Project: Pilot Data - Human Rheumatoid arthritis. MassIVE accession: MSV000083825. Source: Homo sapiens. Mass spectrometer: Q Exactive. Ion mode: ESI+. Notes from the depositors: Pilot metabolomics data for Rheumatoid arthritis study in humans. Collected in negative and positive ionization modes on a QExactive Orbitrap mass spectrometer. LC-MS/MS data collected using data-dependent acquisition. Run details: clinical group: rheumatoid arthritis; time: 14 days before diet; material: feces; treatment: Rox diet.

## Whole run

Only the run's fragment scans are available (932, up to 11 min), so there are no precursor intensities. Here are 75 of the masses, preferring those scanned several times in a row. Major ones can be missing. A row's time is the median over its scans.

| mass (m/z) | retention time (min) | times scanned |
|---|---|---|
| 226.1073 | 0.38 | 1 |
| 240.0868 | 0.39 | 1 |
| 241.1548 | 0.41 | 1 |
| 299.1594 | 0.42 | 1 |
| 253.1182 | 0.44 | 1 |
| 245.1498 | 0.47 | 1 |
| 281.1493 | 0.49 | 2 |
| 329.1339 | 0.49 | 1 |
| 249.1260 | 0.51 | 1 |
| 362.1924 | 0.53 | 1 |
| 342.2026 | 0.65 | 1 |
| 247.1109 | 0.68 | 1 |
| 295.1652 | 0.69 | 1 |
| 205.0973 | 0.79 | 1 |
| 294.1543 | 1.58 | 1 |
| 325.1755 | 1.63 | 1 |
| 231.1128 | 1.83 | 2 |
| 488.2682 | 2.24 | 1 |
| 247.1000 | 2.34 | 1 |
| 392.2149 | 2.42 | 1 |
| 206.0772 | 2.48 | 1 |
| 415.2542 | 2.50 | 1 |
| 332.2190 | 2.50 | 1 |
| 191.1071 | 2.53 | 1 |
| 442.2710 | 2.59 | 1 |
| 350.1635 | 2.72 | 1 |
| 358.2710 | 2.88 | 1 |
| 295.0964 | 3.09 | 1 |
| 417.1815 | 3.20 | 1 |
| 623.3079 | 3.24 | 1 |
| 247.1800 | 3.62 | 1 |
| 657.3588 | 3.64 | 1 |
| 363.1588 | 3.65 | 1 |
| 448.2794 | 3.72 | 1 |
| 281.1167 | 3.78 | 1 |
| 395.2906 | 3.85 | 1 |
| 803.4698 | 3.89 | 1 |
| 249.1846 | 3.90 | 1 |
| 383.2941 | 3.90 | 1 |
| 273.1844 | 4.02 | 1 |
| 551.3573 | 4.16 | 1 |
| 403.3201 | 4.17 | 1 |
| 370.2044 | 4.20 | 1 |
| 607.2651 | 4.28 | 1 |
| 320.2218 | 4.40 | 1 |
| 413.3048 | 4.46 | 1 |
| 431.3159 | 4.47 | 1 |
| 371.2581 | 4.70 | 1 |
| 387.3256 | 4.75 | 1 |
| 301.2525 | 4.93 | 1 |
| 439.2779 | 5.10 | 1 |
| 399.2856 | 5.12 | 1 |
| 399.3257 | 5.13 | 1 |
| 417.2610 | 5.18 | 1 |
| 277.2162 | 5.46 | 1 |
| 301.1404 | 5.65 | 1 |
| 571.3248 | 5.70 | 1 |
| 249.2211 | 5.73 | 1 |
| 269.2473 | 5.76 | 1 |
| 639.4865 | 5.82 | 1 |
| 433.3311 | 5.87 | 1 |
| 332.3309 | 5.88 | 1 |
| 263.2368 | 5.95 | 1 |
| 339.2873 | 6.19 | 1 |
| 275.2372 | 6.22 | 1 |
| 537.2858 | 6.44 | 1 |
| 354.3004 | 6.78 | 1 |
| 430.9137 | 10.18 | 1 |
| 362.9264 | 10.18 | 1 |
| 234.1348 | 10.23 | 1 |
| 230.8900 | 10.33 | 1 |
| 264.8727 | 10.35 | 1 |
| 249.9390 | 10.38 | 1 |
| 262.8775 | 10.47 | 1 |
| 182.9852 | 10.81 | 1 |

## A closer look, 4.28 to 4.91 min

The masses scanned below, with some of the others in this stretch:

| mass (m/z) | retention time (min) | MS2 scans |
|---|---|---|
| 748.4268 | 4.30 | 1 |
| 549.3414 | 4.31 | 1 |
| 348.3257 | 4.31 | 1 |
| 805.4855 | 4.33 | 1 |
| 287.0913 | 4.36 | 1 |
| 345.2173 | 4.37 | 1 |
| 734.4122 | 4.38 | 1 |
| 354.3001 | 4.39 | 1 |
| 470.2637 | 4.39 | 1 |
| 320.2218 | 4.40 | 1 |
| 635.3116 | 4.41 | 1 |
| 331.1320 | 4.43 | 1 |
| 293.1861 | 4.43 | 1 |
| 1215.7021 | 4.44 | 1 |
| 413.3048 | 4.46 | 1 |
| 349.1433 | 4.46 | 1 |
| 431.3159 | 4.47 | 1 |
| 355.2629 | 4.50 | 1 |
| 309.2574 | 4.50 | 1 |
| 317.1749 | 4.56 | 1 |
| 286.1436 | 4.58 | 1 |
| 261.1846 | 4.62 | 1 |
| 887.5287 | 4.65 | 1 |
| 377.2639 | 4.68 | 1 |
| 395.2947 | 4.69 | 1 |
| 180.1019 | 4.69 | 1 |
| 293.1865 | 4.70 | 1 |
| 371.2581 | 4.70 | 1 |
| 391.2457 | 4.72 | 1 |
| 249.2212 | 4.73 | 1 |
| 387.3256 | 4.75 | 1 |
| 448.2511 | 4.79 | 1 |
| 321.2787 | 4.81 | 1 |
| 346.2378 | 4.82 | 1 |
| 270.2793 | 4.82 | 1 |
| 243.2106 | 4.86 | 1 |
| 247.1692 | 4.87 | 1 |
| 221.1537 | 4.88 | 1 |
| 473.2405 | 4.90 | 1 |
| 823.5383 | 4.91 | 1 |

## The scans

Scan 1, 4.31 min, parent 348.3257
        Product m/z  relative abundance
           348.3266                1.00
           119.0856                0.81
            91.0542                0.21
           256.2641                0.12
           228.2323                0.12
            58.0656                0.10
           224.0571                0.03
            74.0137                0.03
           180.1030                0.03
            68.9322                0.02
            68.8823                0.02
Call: Composition C23H42NO+; not identified further. Confidence 0.99. Likely class: Benzene and substituted derivatives.
Assigned peaks:
348.3266 C23H42NO+ precursor
256.2641 C16H34NO+ (loss of C7H8)
228.2323 C14H30NO+ (loss of C9H12)
119.0856 C9H11+
91.0542 C7H7+
58.0656 C3H8N+

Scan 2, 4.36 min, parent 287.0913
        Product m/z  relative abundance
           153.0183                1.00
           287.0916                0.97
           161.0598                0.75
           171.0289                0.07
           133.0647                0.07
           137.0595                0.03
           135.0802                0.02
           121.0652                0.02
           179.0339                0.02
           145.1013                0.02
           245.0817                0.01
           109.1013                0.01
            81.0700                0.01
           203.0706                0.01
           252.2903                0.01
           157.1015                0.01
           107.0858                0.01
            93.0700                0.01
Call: [M+H]+, C16H14O5, COc1ccc(C2CC(=O)c3c(O)cc(O)cc3O2)cc1, isosakuranetin [level 2] No standard was run, so an isomer is possible. Compound class: Phenylpropanoids and polyketides > Flavonoids.
Assigned peaks:
287.0916 C16H15O5+ precursor
203.0706 C12H11O3+ (loss of C4H4O2)
179.0339 C9H7O4+ (*C1CC(=O)c2c(O)cc(O)cc2O1)
171.0289 C7H7O5+ (loss of C9H8)
161.0598 C10H9O2+ (loss of C6H6O3)
153.0183 C7H5O4+ (loss of C9H10O)
137.0595 C8H9O2+ (loss of C8H6O3)
135.0802 C9H11O+ (loss of C7H4O4)
133.0647 C9H9O+ (loss of C7H6O4)
121.0652 C8H9O+ (loss of C8H6O4)

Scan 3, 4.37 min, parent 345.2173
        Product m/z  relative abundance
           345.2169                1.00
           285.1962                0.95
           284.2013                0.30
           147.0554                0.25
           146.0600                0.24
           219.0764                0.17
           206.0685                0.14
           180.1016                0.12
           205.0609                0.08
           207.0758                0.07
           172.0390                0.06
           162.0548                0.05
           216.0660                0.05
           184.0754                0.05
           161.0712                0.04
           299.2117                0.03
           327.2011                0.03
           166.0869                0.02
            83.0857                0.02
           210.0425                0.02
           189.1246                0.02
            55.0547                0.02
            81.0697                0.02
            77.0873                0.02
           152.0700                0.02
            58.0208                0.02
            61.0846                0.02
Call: Likely formula C20H28N2O3 ([M+H]+, ion C20H29N2O3+). Confidence 0.84.
Assigned peaks:
345.2169 C20H29N2O3+ precursor
285.1962 C18H25N2O+ (loss of C2H4O2)
284.2013 C19H26NO+ (loss of CH3NO2)
219.0764 C11H11N2O3+ (loss of C9H18)
216.0660 C12H10NO3+ (loss of C8H19N)
207.0758 C10H11N2O3+ (loss of C10H18)
206.0685 C10H10N2O3+•
205.0609 C10H9N2O3+ (loss of C10H20)
184.0754 C12H10NO+ (loss of C8H19NO2)
180.1016 C10H14NO2+ (loss of C10H15NO)
172.0390 C10H6NO2+ (loss of C10H23NO)
162.0548 C9H8NO2+ (loss of C11H21NO)
161.0712 C9H9N2O+ (loss of C11H20O2)
147.0554 C8H7N2O+ (loss of C12H22O2)
146.0600 C9H8NO+ (loss of C11H21NO2)

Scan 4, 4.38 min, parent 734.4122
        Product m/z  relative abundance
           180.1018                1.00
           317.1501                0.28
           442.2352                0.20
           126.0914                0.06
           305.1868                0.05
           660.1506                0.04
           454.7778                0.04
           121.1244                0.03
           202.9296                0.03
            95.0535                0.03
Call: Ranked ion formulas (unconfirmed): C34H67NNaO10P2+ 0.20. Low-mass fragments fit 126.0914 C7H12NO+.

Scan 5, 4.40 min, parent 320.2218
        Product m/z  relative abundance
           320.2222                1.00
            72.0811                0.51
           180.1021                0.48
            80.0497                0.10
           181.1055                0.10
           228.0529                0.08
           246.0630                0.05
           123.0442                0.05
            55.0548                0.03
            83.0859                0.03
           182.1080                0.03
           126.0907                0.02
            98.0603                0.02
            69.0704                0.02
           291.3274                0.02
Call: Ranked ion formulas (unconfirmed): C19H30NO3+ 0.85. Top candidate: [M+H]+ of C19H29NO3. Under C19H30NO3+: fragment formulas: 180.1021 C10H14NO2+, 126.0907 C7H12NO+, 123.0442 C7H7O2+, 83.0859 C6H11+, 80.0497 C5H6N+, 72.0811 C4H10N+, 55.0548 C4H7+.

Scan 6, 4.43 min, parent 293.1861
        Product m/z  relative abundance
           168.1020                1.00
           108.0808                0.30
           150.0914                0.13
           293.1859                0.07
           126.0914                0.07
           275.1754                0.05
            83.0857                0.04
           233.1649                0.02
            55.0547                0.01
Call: Composition C16H25N2O3+; not identified further. Confidence 0.98.
Assigned peaks:
293.1859 C16H25N2O3+ precursor
275.1754 C16H23N2O2+ (loss of H2O)
168.1020 C9H14NO2+ (loss of C7H11NO)
150.0914 C9H12NO+ (loss of C7H13NO2)
126.0914 C7H12NO+ (loss of C9H13NO2)
108.0808 C7H10N+ (loss of C9H15NO3)

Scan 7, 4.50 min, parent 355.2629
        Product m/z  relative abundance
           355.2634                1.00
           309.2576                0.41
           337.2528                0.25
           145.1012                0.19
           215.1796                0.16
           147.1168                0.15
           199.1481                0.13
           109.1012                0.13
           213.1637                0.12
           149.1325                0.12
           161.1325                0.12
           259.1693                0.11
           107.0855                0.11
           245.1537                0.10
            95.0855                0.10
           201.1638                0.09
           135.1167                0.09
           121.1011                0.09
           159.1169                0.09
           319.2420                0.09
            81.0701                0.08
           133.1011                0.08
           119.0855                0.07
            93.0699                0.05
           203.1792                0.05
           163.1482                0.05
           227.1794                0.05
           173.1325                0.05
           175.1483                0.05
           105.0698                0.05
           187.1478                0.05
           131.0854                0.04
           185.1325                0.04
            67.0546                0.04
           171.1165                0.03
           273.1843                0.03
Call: Composition C24H35O2+; not identified further. Confidence 1.00. Likely class: Steroids and steroid derivatives. May be an in-source fragment.
Assigned peaks:
355.2634 C24H35O2+ precursor
337.2528 C24H33O+ (loss of H2O)
319.2420 C24H31+ (loss of 2 H2O)
309.2576 C23H33+ (loss of CH2O2)
273.1843 C18H25O2+ (loss of C6H10)
259.1693 C17H23O2+ (loss of C7H12)
245.1537 C16H21O2+ (loss of C8H14)
227.1794 C17H23+ (loss of C7H12O2)
215.1796 C16H23+ (loss of C8H12O2)
213.1637 C16H21+ (loss of C8H14O2)
203.1792 C15H23+ (loss of C9H12O2)
201.1638 C15H21+ (loss of C9H14O2)
199.1481 C15H19+ (loss of C9H16O2)
187.1478 C14H19+ (loss of C10H16O2)
185.1325 C14H17+ (loss of C10H18O2)
175.1483 C13H19+ (loss of C11H16O2)
173.1325 C13H17+ (loss of C11H18O2)
171.1165 C13H15+ (loss of C11H20O2)
163.1482 C12H19+ (loss of C12H16O2)
161.1325 C12H17+ (loss of C12H18O2)
159.1169 C12H15+ (loss of C12H20O2)
149.1325 C11H17+
147.1168 C11H15+
145.1012 C11H13+
135.1167 C10H15+
133.1011 C10H13+
131.0854 C10H11+
121.1011 C9H13+
119.0855 C9H11+
109.1012 C8H13+
107.0855 C8H11+
105.0698 C8H9+
95.0855 C7H11+
93.0699 C7H9+
81.0701 C6H9+
67.0546 C5H7+

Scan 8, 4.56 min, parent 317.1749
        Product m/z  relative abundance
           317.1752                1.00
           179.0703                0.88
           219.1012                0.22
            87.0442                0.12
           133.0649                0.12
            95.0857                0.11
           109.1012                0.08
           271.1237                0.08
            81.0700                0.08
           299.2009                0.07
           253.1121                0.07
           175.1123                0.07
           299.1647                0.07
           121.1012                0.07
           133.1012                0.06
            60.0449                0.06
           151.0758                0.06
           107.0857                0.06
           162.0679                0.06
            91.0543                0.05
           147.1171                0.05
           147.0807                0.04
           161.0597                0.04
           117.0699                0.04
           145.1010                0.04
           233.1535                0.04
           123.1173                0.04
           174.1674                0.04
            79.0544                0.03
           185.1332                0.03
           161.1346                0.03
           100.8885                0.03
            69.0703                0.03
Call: Likely formula C19H24O4 ([M+H]+, ion C19H25O4+). Confidence 0.81.
Assigned peaks:
317.1752 C19H25O4+ precursor
299.1647 C19H23O3+ (loss of H2O)
233.1535 C15H21O2+ (loss of C4H4O2)
219.1012 C13H15O3+ (loss of C6H10O)
179.0703 C10H11O3+ (loss of C9H14O)
175.1123 C12H15O+ (loss of C7H10O3)
161.0597 C10H9O2+ (loss of C9H16O2)
151.0758 C9H11O2+ (loss of C10H14O2)
147.1171 C11H15+ (loss of C8H10O4)
147.0807 C10H11O+ (loss of C9H14O3)
145.1010 C11H13+ (loss of C8H12O4)
133.1012 C10H13+ (loss of C9H12O4)
133.0649 C9H9O+ (loss of C10H16O3)
123.1173 C9H15+ (loss of C10H10O4)
121.1012 C9H13+ (loss of C10H12O4)
117.0699 C9H9+
109.1012 C8H13+
107.0857 C8H11+
95.0857 C7H11+
91.0543 C7H7+
87.0442 C4H7O2+
81.0700 C6H9+

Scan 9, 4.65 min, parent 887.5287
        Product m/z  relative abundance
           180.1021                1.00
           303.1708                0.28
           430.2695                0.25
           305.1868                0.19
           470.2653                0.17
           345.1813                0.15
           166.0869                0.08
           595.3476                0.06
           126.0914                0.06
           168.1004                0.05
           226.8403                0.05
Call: Low-mass fragments fit 166.0869 C9H12NO2+, 126.0914 C7H12NO+.

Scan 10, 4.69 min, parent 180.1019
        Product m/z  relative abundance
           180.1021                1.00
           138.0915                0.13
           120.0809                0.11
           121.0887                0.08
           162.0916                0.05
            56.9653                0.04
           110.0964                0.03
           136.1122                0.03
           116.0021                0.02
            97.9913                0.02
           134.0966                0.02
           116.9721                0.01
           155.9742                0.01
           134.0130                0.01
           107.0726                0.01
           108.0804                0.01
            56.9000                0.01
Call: Composition C10H14NO2+; not identified further. Confidence 0.99.
Assigned peaks:
180.1021 C10H14NO2+ precursor
162.0916 C10H12NO+ (loss of H2O)
138.0915 C8H12NO+ (loss of C2H2O)
136.1122 C9H14N+ (loss of CO2)
134.0966 C9H12N+ (loss of CH2O2)
121.0887 C8H11N+•
120.0809 C8H10N+ (loss of C2H4O2)
110.0964 C7H12N+ (loss of C3H2O2)
108.0804 C7H10N+ (loss of C3H4O2)

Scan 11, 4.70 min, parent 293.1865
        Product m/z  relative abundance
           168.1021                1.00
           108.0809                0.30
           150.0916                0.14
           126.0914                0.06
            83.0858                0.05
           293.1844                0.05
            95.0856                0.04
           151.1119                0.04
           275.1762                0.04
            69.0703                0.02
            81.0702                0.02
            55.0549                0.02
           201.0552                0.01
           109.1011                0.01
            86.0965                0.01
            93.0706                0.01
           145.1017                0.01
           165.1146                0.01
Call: Composition C16H25N2O3+; not identified further. Confidence 0.98.
Assigned peaks:
293.1844 C16H25N2O3+ precursor
168.1021 C9H14NO2+ (loss of C7H11NO)
150.0916 C9H12NO+ (loss of C7H13NO2)
126.0914 C7H12NO+ (loss of C9H13NO2)
108.0809 C7H10N+ (loss of C9H15NO3)
83.0858 C6H11+

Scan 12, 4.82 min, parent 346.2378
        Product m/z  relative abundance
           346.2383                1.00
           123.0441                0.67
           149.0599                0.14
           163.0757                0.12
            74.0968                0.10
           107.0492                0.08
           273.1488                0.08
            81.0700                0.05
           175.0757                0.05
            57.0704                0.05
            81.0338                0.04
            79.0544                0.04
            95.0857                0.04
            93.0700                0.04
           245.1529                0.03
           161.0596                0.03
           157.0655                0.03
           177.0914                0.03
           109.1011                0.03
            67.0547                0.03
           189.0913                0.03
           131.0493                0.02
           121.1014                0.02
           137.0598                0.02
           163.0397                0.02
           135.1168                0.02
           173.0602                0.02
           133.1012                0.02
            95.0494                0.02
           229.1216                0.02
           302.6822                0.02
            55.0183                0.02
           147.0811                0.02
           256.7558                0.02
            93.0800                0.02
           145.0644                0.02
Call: Likely formula C21H31NO3 ([M+H]+, ion C21H32NO3+). Confidence 0.95. Likely class: Phenols.
Chance of each structure for C21H31NO3 [M+H]+:
CC(C)CNC(=O)C=CC=CCCCCCCc1ccc(O)c(O)c1 (in silico), p=0.21
not listed, p=0.79
Assigned peaks:
346.2383 C21H32NO3+ precursor
273.1488 C17H21O3+ (loss of C4H11N)
245.1529 C16H21O2+ (loss of C5H11NO)
177.0914 C11H13O2+ (loss of C10H19NO)
175.0757 C11H11O2+ (loss of C10H21NO)
163.0757 C10H11O2+ (loss of C11H21NO)
161.0596 C10H9O2+ (loss of C11H23NO)
157.0655 C11H9O+ (loss of C10H23NO2)
149.0599 C9H9O2+ (loss of C12H23NO)
123.0441 C7H7O2+
107.0492 C7H7O+
95.0857 C7H11+
93.0700 C7H9+
81.0700 C6H9+
81.0338 C5H5O+
79.0544 C6H7+
74.0968 C4H12N+
57.0704 C4H9+

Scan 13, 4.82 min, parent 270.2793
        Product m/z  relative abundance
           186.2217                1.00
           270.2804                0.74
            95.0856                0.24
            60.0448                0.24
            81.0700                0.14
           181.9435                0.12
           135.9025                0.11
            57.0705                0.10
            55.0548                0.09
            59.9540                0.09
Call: Likely formula C17H35NO ([M+H]+, ion C17H36NO+). Confidence 0.80.
Chance of each structure for C17H35NO [M+H]+:
2-aminoheptadec-3-en-1-ol, CCCCCCCCCCCCCC=CC(N)CO, p=0.13
not listed, p=0.87
Assigned peaks:
270.2804 C17H36NO+ precursor
186.2217 C12H28N+ (loss of C5H8O)
95.0856 C7H11+
81.0700 C6H9+
60.0448 C2H6NO+
57.0705 C4H9+
55.0548 C4H7+

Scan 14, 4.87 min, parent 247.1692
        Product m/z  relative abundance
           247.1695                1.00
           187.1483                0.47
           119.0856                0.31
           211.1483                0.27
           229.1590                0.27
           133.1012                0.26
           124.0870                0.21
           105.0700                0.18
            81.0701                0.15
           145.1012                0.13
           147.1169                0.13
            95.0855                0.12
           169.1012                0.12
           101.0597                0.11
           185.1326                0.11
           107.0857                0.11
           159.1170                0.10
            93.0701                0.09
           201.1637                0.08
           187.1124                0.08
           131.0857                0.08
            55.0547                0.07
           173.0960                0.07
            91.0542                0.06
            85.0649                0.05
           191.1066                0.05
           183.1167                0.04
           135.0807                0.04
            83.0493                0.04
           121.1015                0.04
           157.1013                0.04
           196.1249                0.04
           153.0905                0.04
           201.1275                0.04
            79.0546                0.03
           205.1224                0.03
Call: Composition C16H23O2+; not identified further. Confidence 1.00.
Assigned peaks:
247.1695 C16H23O2+ precursor
229.1590 C16H21O+ (loss of H2O)
211.1483 C16H19+ (loss of 2 H2O)
205.1224 C13H17O2+ (loss of C3H6)
201.1637 C15H21+ (loss of CH2O2)
201.1275 C14H17O+ (loss of C2H6O)
191.1066 C12H15O2+ (loss of C4H8)
187.1483 C14H19+ (loss of C2H4O2)
187.1124 C13H15O+ (loss of C3H8O)
185.1326 C14H17+ (loss of C2H6O2)
183.1167 C14H15+
173.0960 C12H13O+ (loss of C4H10O)
169.1012 C13H13+
159.1170 C12H15+ (loss of C4H8O2)
157.1013 C12H13+ (loss of C4H10O2)
153.0905 C9H13O2+ (loss of C7H10)
147.1169 C11H15+ (loss of C5H8O2)
145.1012 C11H13+ (loss of C5H10O2)
135.0807 C9H11O+ (loss of C7H12O)
133.1012 C10H13+ (loss of C6H10O2)
131.0857 C10H11+ (loss of C6H12O2)
121.1015 C9H13+ (loss of C7H10O2)
119.0856 C9H11+ (loss of C7H12O2)
107.0857 C8H11+ (loss of C8H12O2)
105.0700 C8H9+ (loss of C8H14O2)
101.0597 C5H9O2+ (loss of C11H14)
95.0855 C7H11+ (loss of C9H12O2)
93.0701 C7H9+ (loss of C9H14O2)
91.0542 C7H7+ (loss of C9H16O2)
85.0649 C5H9O+ (loss of C11H14O)
83.0493 C5H7O+ (loss of C11H16O)
81.0701 C6H9+ (loss of C10H14O2)
79.0546 C6H7+ (loss of C10H16O2)
55.0547 C4H7+ (loss of C12H16O2)

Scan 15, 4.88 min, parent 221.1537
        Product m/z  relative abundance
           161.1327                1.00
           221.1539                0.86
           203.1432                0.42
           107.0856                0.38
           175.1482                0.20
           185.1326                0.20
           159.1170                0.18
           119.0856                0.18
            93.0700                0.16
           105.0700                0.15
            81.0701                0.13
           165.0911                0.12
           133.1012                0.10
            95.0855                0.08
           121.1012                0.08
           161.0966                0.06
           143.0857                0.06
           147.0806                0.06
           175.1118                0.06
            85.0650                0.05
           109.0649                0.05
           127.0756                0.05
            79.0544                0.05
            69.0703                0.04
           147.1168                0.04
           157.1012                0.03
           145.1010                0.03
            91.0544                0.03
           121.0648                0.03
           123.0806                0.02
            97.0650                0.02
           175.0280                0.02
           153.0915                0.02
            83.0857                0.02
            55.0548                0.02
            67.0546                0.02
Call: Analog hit: Walleminone | C=C1CC(O)C(O)C(C)C(=O)CC2C1CC2(C)C | [M+H-H2O]+ | delta -14.0157 | -CH2. Ion formula C14H21O2+. The link is tentative.
Assigned peaks:
221.1539 C14H21O2+ precursor
203.1432 C14H19O+ (loss of H2O)
185.1326 C14H17+ (loss of 2 H2O)
175.1482 C13H19+ (loss of CH2O2)
175.1118 C12H15O+ (loss of C2H6O)
165.0911 C10H13O2+ (loss of C4H8)
161.1327 C12H17+ (loss of C2H4O2)
161.0966 C11H13O+ (loss of C3H8O)
159.1170 C12H15+ (loss of C2H6O2)
157.1012 C12H13+
147.1168 C11H15+ (loss of C3H6O2)
147.0806 C10H11O+ (loss of C4H10O)
145.1010 C11H13+ (loss of C3H8O2)
143.0857 C11H11+
133.1012 C10H13+ (loss of C4H8O2)
127.0756 C7H11O2+ (loss of C7H10)
123.0806 C8H11O+ (loss of C6H10O)
121.1012 C9H13+ (loss of C5H8O2)
121.0648 C8H9O+ (loss of C6H12O)
119.0856 C9H11+ (loss of C5H10O2)
109.0649 C7H9O+ (loss of C7H12O)
107.0856 C8H11+ (loss of C6H10O2)
105.0700 C8H9+ (loss of C6H12O2)
95.0855 C7H11+ (loss of C7H10O2)
93.0700 C7H9+ (loss of C7H12O2)
91.0544 C7H7+ (loss of C7H14O2)
81.0701 C6H9+ (loss of C8H12O2)
79.0544 C6H7+ (loss of C8H14O2)
69.0703 C5H9+ (loss of C9H12O2)
67.0546 C5H7+ (loss of C9H14O2)
55.0548 C4H7+ (loss of C10H14O2)

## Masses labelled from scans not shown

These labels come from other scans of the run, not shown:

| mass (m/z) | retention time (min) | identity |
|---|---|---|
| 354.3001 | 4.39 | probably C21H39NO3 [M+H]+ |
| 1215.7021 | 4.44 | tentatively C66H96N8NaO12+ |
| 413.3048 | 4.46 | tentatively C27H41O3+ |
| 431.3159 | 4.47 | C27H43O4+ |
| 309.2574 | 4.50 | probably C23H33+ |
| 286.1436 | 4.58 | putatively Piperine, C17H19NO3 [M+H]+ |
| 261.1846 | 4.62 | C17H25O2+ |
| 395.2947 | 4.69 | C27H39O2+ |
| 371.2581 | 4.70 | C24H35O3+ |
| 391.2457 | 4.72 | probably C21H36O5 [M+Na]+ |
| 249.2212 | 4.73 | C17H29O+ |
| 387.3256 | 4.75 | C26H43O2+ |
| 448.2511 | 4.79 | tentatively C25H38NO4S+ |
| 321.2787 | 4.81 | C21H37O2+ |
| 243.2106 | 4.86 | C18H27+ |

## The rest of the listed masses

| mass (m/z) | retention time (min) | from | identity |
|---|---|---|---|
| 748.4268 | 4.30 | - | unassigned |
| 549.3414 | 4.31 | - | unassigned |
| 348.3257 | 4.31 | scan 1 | C23H42NO+ |
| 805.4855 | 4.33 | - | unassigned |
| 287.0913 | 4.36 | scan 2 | putatively isosakuranetin, C16H14O5 [M+H]+ |
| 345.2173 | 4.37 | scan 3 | probably C20H28N2O3 [M+H]+ |
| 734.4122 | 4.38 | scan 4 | unassigned |
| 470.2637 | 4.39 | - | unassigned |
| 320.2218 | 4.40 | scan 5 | unassigned |
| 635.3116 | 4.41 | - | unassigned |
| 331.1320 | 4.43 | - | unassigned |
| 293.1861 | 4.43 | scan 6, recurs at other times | C16H25N2O3+ (perhaps background, or a peak's tail) |
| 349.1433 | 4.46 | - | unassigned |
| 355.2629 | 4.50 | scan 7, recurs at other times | C24H35O2+ (perhaps background, or a peak's tail) |
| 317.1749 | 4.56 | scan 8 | probably C19H24O4 [M+H]+ |
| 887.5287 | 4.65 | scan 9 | unassigned |
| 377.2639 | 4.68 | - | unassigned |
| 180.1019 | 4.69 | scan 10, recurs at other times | C10H14NO2+ (perhaps background, or a peak's tail) |
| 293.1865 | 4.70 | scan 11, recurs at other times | C16H25N2O3+ (perhaps background, or a peak's tail) |
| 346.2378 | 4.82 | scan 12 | probably C21H31NO3 [M+H]+ |
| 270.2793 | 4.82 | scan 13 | probably C17H35NO [M+H]+ |
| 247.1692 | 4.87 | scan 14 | C16H23O2+ |
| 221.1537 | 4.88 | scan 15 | C14H21O2+ |
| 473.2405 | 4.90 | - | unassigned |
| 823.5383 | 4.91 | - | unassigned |